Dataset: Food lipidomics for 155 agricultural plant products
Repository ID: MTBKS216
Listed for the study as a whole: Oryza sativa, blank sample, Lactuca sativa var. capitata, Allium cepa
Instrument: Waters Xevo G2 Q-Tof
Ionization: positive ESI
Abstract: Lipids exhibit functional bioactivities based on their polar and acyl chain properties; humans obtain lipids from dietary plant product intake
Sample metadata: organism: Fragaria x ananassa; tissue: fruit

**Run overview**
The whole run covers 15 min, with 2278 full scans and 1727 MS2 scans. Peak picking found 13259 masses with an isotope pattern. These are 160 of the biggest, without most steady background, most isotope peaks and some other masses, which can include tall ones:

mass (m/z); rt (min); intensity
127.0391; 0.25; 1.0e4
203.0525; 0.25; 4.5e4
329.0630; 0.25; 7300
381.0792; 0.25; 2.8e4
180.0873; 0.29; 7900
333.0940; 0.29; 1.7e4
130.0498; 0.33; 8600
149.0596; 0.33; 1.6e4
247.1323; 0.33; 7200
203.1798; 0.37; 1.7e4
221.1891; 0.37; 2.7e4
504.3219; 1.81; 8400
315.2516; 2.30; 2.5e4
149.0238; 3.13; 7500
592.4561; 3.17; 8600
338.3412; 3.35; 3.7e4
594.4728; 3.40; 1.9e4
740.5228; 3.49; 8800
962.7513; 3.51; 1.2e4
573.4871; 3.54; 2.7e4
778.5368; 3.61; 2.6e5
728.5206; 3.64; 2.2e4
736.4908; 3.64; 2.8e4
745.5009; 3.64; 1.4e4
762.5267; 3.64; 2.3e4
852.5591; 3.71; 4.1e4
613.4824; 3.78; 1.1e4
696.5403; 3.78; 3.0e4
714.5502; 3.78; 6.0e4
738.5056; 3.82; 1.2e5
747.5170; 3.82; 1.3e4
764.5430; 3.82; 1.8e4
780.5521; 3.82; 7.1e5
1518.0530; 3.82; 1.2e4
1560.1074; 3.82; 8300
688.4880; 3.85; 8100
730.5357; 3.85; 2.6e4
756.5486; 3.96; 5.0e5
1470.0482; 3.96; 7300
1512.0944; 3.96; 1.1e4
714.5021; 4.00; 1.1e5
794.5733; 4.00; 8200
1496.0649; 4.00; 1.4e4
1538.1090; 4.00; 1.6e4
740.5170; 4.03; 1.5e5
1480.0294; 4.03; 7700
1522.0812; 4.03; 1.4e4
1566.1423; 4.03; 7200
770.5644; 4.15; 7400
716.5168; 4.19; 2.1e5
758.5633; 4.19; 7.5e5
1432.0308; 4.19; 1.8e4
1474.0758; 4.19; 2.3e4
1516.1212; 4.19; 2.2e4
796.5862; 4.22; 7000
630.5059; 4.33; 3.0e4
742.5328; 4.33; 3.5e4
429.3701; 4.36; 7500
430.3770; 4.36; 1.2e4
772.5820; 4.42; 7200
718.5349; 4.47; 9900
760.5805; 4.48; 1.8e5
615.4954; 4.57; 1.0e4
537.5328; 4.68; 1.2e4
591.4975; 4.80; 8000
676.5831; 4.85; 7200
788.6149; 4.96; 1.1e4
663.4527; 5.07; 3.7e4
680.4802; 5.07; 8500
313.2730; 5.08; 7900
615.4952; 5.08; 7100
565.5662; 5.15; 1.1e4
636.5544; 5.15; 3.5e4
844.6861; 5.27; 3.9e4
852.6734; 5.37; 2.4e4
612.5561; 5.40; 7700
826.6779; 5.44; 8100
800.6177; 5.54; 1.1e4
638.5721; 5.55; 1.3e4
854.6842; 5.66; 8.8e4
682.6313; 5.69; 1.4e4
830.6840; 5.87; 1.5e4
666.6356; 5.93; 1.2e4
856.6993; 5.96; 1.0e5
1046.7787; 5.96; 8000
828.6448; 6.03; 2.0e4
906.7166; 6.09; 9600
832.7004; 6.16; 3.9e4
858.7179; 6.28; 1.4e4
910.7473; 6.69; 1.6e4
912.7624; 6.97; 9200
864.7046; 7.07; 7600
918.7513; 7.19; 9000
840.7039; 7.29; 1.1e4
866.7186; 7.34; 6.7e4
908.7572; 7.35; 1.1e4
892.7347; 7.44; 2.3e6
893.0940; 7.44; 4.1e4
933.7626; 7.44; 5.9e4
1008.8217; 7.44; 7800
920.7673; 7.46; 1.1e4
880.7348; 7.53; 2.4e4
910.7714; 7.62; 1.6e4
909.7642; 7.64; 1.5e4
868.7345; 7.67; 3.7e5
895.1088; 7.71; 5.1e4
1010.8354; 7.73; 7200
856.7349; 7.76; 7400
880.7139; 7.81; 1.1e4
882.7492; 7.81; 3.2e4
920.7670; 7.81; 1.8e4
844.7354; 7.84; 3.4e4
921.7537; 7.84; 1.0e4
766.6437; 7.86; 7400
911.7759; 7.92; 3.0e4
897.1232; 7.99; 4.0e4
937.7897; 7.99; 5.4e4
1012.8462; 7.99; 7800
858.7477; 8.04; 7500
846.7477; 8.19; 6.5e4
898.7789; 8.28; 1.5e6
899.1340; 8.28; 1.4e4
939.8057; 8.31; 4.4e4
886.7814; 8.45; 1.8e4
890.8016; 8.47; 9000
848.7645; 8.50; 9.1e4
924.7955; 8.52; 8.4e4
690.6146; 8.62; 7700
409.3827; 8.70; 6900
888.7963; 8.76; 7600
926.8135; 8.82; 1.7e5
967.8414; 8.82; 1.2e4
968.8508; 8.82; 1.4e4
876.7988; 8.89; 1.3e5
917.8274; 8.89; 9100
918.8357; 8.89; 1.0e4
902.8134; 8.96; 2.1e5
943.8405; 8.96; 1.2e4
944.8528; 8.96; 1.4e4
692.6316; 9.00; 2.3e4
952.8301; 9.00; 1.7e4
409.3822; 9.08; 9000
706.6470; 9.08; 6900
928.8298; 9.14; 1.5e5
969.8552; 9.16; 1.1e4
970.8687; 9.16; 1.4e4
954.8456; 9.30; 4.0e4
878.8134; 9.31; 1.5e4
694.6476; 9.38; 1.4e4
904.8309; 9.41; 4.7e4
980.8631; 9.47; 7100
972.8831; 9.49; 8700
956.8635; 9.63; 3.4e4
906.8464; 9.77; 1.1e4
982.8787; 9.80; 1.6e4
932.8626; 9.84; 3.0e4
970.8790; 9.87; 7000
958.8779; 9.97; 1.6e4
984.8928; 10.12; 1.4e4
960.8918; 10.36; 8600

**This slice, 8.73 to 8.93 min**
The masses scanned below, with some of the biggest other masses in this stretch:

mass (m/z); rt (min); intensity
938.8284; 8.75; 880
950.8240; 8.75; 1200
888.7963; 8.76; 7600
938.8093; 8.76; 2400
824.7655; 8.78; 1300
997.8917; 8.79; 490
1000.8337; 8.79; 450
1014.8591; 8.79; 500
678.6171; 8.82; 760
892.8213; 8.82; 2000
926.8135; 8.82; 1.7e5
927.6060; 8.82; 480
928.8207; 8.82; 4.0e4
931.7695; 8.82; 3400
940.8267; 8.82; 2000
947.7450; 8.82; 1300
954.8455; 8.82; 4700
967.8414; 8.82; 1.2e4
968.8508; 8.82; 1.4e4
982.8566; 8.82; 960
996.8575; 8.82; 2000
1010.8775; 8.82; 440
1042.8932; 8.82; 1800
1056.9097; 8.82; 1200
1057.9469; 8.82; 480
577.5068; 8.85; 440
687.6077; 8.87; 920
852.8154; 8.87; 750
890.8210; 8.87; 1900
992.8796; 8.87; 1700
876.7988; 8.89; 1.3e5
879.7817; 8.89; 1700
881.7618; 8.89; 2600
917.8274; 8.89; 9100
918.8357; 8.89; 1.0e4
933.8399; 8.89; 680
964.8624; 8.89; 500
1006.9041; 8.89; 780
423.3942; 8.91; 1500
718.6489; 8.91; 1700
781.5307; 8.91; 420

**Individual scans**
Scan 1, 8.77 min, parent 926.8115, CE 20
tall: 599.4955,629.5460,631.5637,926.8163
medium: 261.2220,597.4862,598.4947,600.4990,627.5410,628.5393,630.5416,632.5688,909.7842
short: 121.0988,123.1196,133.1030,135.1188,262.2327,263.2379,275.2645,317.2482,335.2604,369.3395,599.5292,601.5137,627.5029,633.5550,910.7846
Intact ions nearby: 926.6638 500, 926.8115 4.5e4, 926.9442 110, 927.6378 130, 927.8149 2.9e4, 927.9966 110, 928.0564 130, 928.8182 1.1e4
Ion formula C59H108NO6+; adduct and structure open. Estimated probability 1.00. Likely class: Glycerolipids.
Assigned peaks: 261.2220: C18H29O+ | 263.2379: C18H31O+ | 317.2482: C21H33O2+ | 335.2604: C21H35O3+ | 597.4862: C39H65O4+ | 599.5292: C36H71O6+ | 600.4990: C38H66NO4+ | 601.5137: C39H69O4+ | 627.5029: C40H67O5+ | 629.5460: C41H73O4+ | 630.5416: C40H72NO4+ | 631.5637: C41H75O4+ | 909.7842: C59H105O6+ (loss of NH3) | 926.8163: precursor

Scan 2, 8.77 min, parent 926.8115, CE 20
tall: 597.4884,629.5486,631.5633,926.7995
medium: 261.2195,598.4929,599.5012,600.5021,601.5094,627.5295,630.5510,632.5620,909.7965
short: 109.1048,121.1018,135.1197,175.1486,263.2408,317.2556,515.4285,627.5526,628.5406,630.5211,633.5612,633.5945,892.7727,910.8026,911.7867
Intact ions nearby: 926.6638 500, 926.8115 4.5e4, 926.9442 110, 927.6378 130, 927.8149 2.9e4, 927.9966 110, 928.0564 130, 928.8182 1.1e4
Ion formula C59H108NO6+; adduct and structure open. Estimated probability 1.00. Likely class: Glycerolipids.
Assigned peaks: 121.1018: C9H13+ | 175.1486: C13H19+ | 261.2195: C18H29O+ | 515.4285: C30H59O6+ | 597.4884: C39H65O4+ | 599.5012: C39H67O4+ | 600.5021: C38H66NO4+ | 627.5295: C41H71O4+ | 627.5526: C38H75O6+ | 629.5486: C41H73O4+ | 631.5633: C41H75O4+ | 632.5620: C40H74NO4+ | 633.5945: C45H77O+ | 892.7727: C58H102NO5+ | 909.7965: C59H105O6+ (loss of NH3)

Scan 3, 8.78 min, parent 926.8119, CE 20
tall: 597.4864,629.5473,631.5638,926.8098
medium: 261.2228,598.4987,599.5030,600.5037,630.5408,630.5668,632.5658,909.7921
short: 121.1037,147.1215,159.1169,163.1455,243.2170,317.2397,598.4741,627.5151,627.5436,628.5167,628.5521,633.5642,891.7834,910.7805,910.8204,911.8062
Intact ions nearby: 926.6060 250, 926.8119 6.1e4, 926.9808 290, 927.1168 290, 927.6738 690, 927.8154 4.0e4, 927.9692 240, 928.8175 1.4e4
Ion formula C59H108NO6+; adduct and structure open. Estimated probability 0.99. Likely class: Glycerolipids.
Assigned peaks: 159.1169: C12H15+ | 261.2228: C18H29O+ | 597.4864: C39H65O4+ | 598.4987: C35H68NO6+ | 599.5030: C39H67O4+ | 628.5521: C37H74NO6+ | 629.5473: C41H73O4+ | 630.5408: C40H72NO4+ | 630.5668: C37H76NO6+ | 631.5638: C41H75O4+ | 891.7834: C59H103O5+ (loss of H2O + NH3) | 909.7921: C59H105O6+ (loss of NH3) | 910.7805: C58H104NO6+ (loss of CH4) | 926.8098: precursor

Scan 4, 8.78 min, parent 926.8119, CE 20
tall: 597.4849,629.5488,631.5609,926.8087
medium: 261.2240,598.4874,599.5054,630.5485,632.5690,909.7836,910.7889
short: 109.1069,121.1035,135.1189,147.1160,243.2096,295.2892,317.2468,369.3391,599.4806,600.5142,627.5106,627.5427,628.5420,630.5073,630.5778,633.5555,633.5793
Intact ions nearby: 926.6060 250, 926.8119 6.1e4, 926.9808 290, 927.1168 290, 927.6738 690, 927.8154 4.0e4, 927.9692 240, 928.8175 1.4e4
Ion formula C59H108NO6+; adduct and structure open. Estimated probability 0.99. Likely class: Glycerolipids.
Assigned peaks: 147.1160: C11H15+ | 243.2096: C18H27+ | 261.2240: C18H29O+ | 317.2468: C21H33O2+ | 597.4849: C39H65O4+ | 599.5054: C39H67O4+ | 600.5142: C35H70NO6+ | 629.5488: C41H73O4+ | 630.5073: C39H68NO5+ | 630.5485: C40H72NO4+ | 630.5778: C41H76NO3+ | 631.5609: C41H75O4+ | 633.5793: C41H77O4+ | 909.7836: C59H105O6+ (loss of NH3) | 910.7889: C58H104NO6+ (loss of CH4) | 926.8087: precursor

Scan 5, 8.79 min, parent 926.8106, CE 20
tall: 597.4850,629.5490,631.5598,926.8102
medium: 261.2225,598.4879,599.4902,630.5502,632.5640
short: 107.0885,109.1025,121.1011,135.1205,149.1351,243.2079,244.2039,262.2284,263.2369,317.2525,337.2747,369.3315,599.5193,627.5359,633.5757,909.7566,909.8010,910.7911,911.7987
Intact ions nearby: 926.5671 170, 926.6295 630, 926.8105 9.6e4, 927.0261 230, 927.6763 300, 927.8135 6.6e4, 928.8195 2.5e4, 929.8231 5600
Ion formula C59H108NO6+; adduct and structure open. Estimated probability 0.99. Likely class: Glycerolipids.
Assigned peaks: 109.1025: C8H13+ | 121.1011: C9H13+ | 243.2079: C18H27+ | 261.2225: C18H29O+ | 263.2369: C18H31O+ | 597.4850: C39H65O4+ | 599.5193: C36H71O6+ | 627.5359: C41H71O4+ | 629.5490: C41H73O4+ | 631.5598: C41H75O4+ | 633.5757: C41H77O4+ | 909.8010: C59H105O6+ (loss of NH3) | 910.7911: C58H104NO6+ (loss of CH4) | 926.8102: precursor

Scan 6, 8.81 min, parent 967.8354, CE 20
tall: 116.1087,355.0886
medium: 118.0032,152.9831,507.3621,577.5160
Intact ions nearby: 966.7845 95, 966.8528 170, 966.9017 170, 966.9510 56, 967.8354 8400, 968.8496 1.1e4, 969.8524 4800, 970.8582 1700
Tentative composition C61H111N2O6+. This ion alone may not settle the call. Estimated probability 0.90.
Assigned peaks: 116.1087: C6H14NO+

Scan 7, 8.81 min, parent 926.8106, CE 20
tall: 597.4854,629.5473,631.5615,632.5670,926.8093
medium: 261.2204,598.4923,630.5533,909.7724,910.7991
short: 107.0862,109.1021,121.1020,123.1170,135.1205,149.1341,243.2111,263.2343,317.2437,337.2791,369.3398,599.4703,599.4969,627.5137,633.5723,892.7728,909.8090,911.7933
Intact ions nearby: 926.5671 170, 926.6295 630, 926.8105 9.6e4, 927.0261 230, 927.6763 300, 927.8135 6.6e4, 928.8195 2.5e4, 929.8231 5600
Ion formula C59H108NO6+; adduct and structure open. Estimated probability 0.99.
Assigned peaks: 109.1021: C8H13+ | 121.1020: C9H13+ | 149.1341: C11H17+ | 243.2111: C18H27+ | 261.2204: C18H29O+ | 263.2343: C18H31O+ | 317.2437: C21H33O2+ | 597.4854: C39H65O4+ | 629.5473: C41H73O4+ | 631.5615: C41H75O4+ | 632.5670: C40H74NO4+ | 926.8093: precursor

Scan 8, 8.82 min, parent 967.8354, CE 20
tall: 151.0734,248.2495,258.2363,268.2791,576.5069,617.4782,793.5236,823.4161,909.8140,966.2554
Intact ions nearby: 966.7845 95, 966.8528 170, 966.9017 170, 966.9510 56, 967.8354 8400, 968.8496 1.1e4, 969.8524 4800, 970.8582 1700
Ion formula C61H111N2O6+; adduct and structure open. This ion alone may not settle the call. Estimated probability 0.92.
Assigned peaks: 617.4782: C38H65O6+

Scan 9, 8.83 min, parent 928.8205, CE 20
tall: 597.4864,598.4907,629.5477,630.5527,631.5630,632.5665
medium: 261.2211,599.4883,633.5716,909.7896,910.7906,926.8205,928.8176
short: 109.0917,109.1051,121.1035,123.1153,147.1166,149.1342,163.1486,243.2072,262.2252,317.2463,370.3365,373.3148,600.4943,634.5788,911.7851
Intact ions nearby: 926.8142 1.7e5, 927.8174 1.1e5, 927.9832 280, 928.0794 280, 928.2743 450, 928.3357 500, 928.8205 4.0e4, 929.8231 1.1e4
Ion formula C59H108NO6+; adduct and structure open. Estimated probability 0.92. Likely class: Glycerolipids. What was isolated is the M+2 isotope of that ion.

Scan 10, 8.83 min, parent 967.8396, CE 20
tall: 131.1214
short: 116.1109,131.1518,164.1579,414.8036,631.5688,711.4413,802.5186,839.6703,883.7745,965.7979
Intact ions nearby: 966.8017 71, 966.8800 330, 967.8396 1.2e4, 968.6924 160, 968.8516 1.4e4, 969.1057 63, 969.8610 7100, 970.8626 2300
Tentative composition C61H111N2O6+. This ion alone may not settle the call. Some main peaks are unassigned, so the spectrum may be mixed.

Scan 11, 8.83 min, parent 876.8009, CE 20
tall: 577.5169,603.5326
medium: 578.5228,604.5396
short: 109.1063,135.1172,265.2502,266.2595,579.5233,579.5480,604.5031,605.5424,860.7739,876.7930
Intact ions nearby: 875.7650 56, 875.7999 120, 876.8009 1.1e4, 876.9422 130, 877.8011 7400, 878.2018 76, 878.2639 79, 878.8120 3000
Lipid: TG 52:2 (C55H102O6, [M+NH4]+).
Assigned peaks: 265.2502: C18H33O+ | 577.5169: C37H69O4+ | 603.5326: C39H71O4+ | 876.7930: precursor

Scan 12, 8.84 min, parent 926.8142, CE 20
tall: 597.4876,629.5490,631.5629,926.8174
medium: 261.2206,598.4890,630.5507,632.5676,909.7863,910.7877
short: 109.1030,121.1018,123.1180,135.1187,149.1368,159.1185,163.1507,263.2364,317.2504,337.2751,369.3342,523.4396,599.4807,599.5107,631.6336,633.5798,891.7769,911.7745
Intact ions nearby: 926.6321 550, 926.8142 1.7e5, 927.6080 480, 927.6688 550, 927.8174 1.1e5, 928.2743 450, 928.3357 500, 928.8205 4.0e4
Ion formula C59H108NO6+; adduct and structure open. Estimated probability 0.99.
Assigned peaks: 109.1030: C8H13+ | 121.1018: C9H13+ | 135.1187: C10H15+ | 261.2206: C18H29O+ | 263.2364: C18H31O+ | 317.2504: C21H33O2+ | 369.3342: C23H45O3+ | 597.4876: C39H65O4+ | 629.5490: C41H73O4+ | 631.5629: C41H75O4+ | 633.5798: C41H77O4+ | 909.7863: C59H105O6+ (loss of NH3) | 910.7877: C58H104NO6+ (loss of CH4) | 926.8174: precursor

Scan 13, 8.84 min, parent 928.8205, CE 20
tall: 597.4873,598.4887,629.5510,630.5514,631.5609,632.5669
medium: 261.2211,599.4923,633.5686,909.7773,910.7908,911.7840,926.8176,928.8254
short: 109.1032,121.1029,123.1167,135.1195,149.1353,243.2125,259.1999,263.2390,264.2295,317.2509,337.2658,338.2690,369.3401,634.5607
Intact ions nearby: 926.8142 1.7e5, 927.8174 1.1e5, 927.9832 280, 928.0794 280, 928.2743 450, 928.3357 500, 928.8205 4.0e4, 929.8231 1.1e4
Tentative composition C59H108NO6+. Estimated probability 0.85. Likely class: Glycerolipids. What was isolated is the M+2 isotope of that ion.

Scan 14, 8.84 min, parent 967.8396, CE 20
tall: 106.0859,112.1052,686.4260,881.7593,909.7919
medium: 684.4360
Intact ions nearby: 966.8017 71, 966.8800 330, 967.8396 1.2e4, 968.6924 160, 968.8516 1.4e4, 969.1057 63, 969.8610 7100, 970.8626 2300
Tentative composition C61H111N2O6+. This ion alone may not settle the call. Estimated probability 0.78.
Assigned peaks: 106.0859: C4H12NO2+ | 881.7593: C57H101O6+ (loss of C4H10N2)

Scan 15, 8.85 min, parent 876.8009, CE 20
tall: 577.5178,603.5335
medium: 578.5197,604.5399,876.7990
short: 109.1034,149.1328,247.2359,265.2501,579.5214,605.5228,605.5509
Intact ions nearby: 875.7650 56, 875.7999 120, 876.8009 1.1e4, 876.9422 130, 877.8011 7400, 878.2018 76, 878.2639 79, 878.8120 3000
Ion formula C55H106NO6+; adduct and structure open. Estimated probability 0.99. Likely class: Glycerolipids.
Assigned peaks: 265.2501: C18H33O+ | 577.5178: C37H69O4+ | 603.5335: C39H71O4+ | 876.7990: precursor

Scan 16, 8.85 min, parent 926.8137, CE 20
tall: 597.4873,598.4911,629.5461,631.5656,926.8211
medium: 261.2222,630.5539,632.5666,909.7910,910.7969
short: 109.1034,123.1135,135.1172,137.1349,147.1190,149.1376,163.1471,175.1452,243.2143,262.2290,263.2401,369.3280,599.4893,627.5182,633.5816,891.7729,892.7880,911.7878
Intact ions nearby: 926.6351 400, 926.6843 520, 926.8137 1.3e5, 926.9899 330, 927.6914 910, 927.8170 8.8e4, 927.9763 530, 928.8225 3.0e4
Ion formula C59H108NO6+; adduct and structure open. Estimated probability 0.99. Likely class: Glycerolipids.
Assigned peaks: 135.1172: C10H15+ | 163.1471: C12H19+ | 261.2222: C18H29O+ | 263.2401: C18H31O+ | 597.4873: C39H65O4+ | 629.5461: C41H73O4+ | 631.5656: C41H75O4+ | 633.5816: C41H77O4+ | 891.7729: C59H103O5+ (loss of H2O + NH3) | 909.7910: C59H105O6+ (loss of NH3) | 926.8211: precursor

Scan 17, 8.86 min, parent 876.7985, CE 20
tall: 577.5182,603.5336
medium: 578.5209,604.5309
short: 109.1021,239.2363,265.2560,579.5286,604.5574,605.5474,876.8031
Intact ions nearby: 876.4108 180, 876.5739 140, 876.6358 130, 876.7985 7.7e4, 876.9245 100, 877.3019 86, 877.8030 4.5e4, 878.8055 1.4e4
Ion formula C55H106NO6+; adduct and structure open. Estimated probability 0.99. Likely class: Glycerolipids.
Assigned peaks: 577.5182: C37H69O4+ | 579.5286: C37H71O4+ | 603.5336: C39H71O4+ | 604.5309: C38H70NO4+ | 604.5574: C35H74NO6+ | 876.8031: precursor

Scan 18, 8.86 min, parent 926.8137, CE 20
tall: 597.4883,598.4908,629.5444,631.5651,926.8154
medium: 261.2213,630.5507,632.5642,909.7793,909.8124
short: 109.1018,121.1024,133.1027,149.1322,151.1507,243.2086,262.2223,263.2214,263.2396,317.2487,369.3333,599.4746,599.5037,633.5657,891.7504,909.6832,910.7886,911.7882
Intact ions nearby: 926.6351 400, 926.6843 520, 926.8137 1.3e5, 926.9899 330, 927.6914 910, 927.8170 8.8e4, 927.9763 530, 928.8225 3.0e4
Ion formula C59H108NO6+; adduct and structure open. Estimated probability 0.99. Likely class: Glycerolipids.
Assigned peaks: 109.1018: C8H13+ | 121.1024: C9H13+ | 261.2213: C18H29O+ | 263.2214: C14H31O4+ | 263.2396: C18H31O+ | 317.2487: C21H33O2+ | 369.3333: C23H45O3+ | 597.4883: C39H65O4+ | 599.5037: C39H67O4+ | 629.5444: C41H73O4+ | 631.5651: C41H75O4+ | 632.5642: C40H74NO4+ | 910.7886: C58H104NO6+ (loss of CH4) | 926.8154: precursor

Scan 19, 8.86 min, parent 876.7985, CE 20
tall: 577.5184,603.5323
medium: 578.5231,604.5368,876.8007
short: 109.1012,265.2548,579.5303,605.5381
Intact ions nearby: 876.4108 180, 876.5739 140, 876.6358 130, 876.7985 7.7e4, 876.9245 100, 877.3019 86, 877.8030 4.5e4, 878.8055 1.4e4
Ion formula C55H106NO6+; adduct and structure open. Estimated probability 0.99. Likely class: Glycerolipids.
Assigned peaks: 265.2548: C18H33O+ | 577.5184: C37H69O4+ | 579.5303: C37H71O4+ | 603.5323: C39H71O4+ | 876.8007: precursor

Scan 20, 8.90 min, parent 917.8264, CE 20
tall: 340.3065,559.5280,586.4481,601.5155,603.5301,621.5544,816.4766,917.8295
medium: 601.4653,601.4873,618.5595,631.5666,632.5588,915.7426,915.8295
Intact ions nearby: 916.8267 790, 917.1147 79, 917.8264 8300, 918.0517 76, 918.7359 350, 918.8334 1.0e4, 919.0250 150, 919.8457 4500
Ion formula C57H109N2O6+; adduct and structure open. This ion alone may not settle the call. Estimated probability 0.93.
Assigned peaks: 559.5280: C34H71O5+ | 621.5544: C38H73N2O4+ | 632.5588: C40H74NO4+ | 917.8295: precursor

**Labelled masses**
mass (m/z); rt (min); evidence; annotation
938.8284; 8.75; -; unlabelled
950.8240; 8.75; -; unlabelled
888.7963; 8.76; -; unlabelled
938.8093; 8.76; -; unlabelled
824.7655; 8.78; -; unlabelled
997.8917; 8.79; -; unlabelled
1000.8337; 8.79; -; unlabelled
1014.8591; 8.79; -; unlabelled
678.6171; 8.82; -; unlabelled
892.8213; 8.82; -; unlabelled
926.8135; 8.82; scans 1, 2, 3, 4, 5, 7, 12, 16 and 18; C59H108NO6+, which with 931.7695 and 947.7450 fits [M+NH4]+ of C59H104O6
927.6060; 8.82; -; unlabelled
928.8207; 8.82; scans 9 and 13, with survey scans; probably an isotope peak of 926.8135
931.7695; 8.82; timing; probably [M+Na]+ of the molecule that gives 926.8135 (C59H104O6)
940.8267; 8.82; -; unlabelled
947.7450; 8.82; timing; probably [M+K]+ of the molecule that gives 926.8135 (C59H104O6)
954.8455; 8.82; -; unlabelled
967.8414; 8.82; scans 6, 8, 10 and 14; tentatively C61H111N2O6+
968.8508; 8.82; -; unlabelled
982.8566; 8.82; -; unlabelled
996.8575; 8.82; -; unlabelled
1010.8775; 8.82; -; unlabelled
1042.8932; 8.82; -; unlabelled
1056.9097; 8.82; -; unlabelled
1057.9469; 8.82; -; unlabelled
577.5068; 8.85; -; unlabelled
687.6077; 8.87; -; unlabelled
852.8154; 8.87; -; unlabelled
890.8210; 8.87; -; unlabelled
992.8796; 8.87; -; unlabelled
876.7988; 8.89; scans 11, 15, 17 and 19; TG 52:2, C55H102O6 [M+NH4]+
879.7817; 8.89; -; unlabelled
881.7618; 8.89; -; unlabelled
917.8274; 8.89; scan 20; probably C57H109N2O6+
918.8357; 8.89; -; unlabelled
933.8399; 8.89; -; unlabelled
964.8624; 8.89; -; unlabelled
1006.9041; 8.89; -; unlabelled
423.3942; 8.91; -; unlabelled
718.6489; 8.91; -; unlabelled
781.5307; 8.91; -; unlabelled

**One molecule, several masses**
- At 8.82 min, 3 masses probably come from one molecule, C59H104O6: 926.8135 [M+NH4]+, 931.7695 [M+Na]+ and 947.7450 [M+K]+.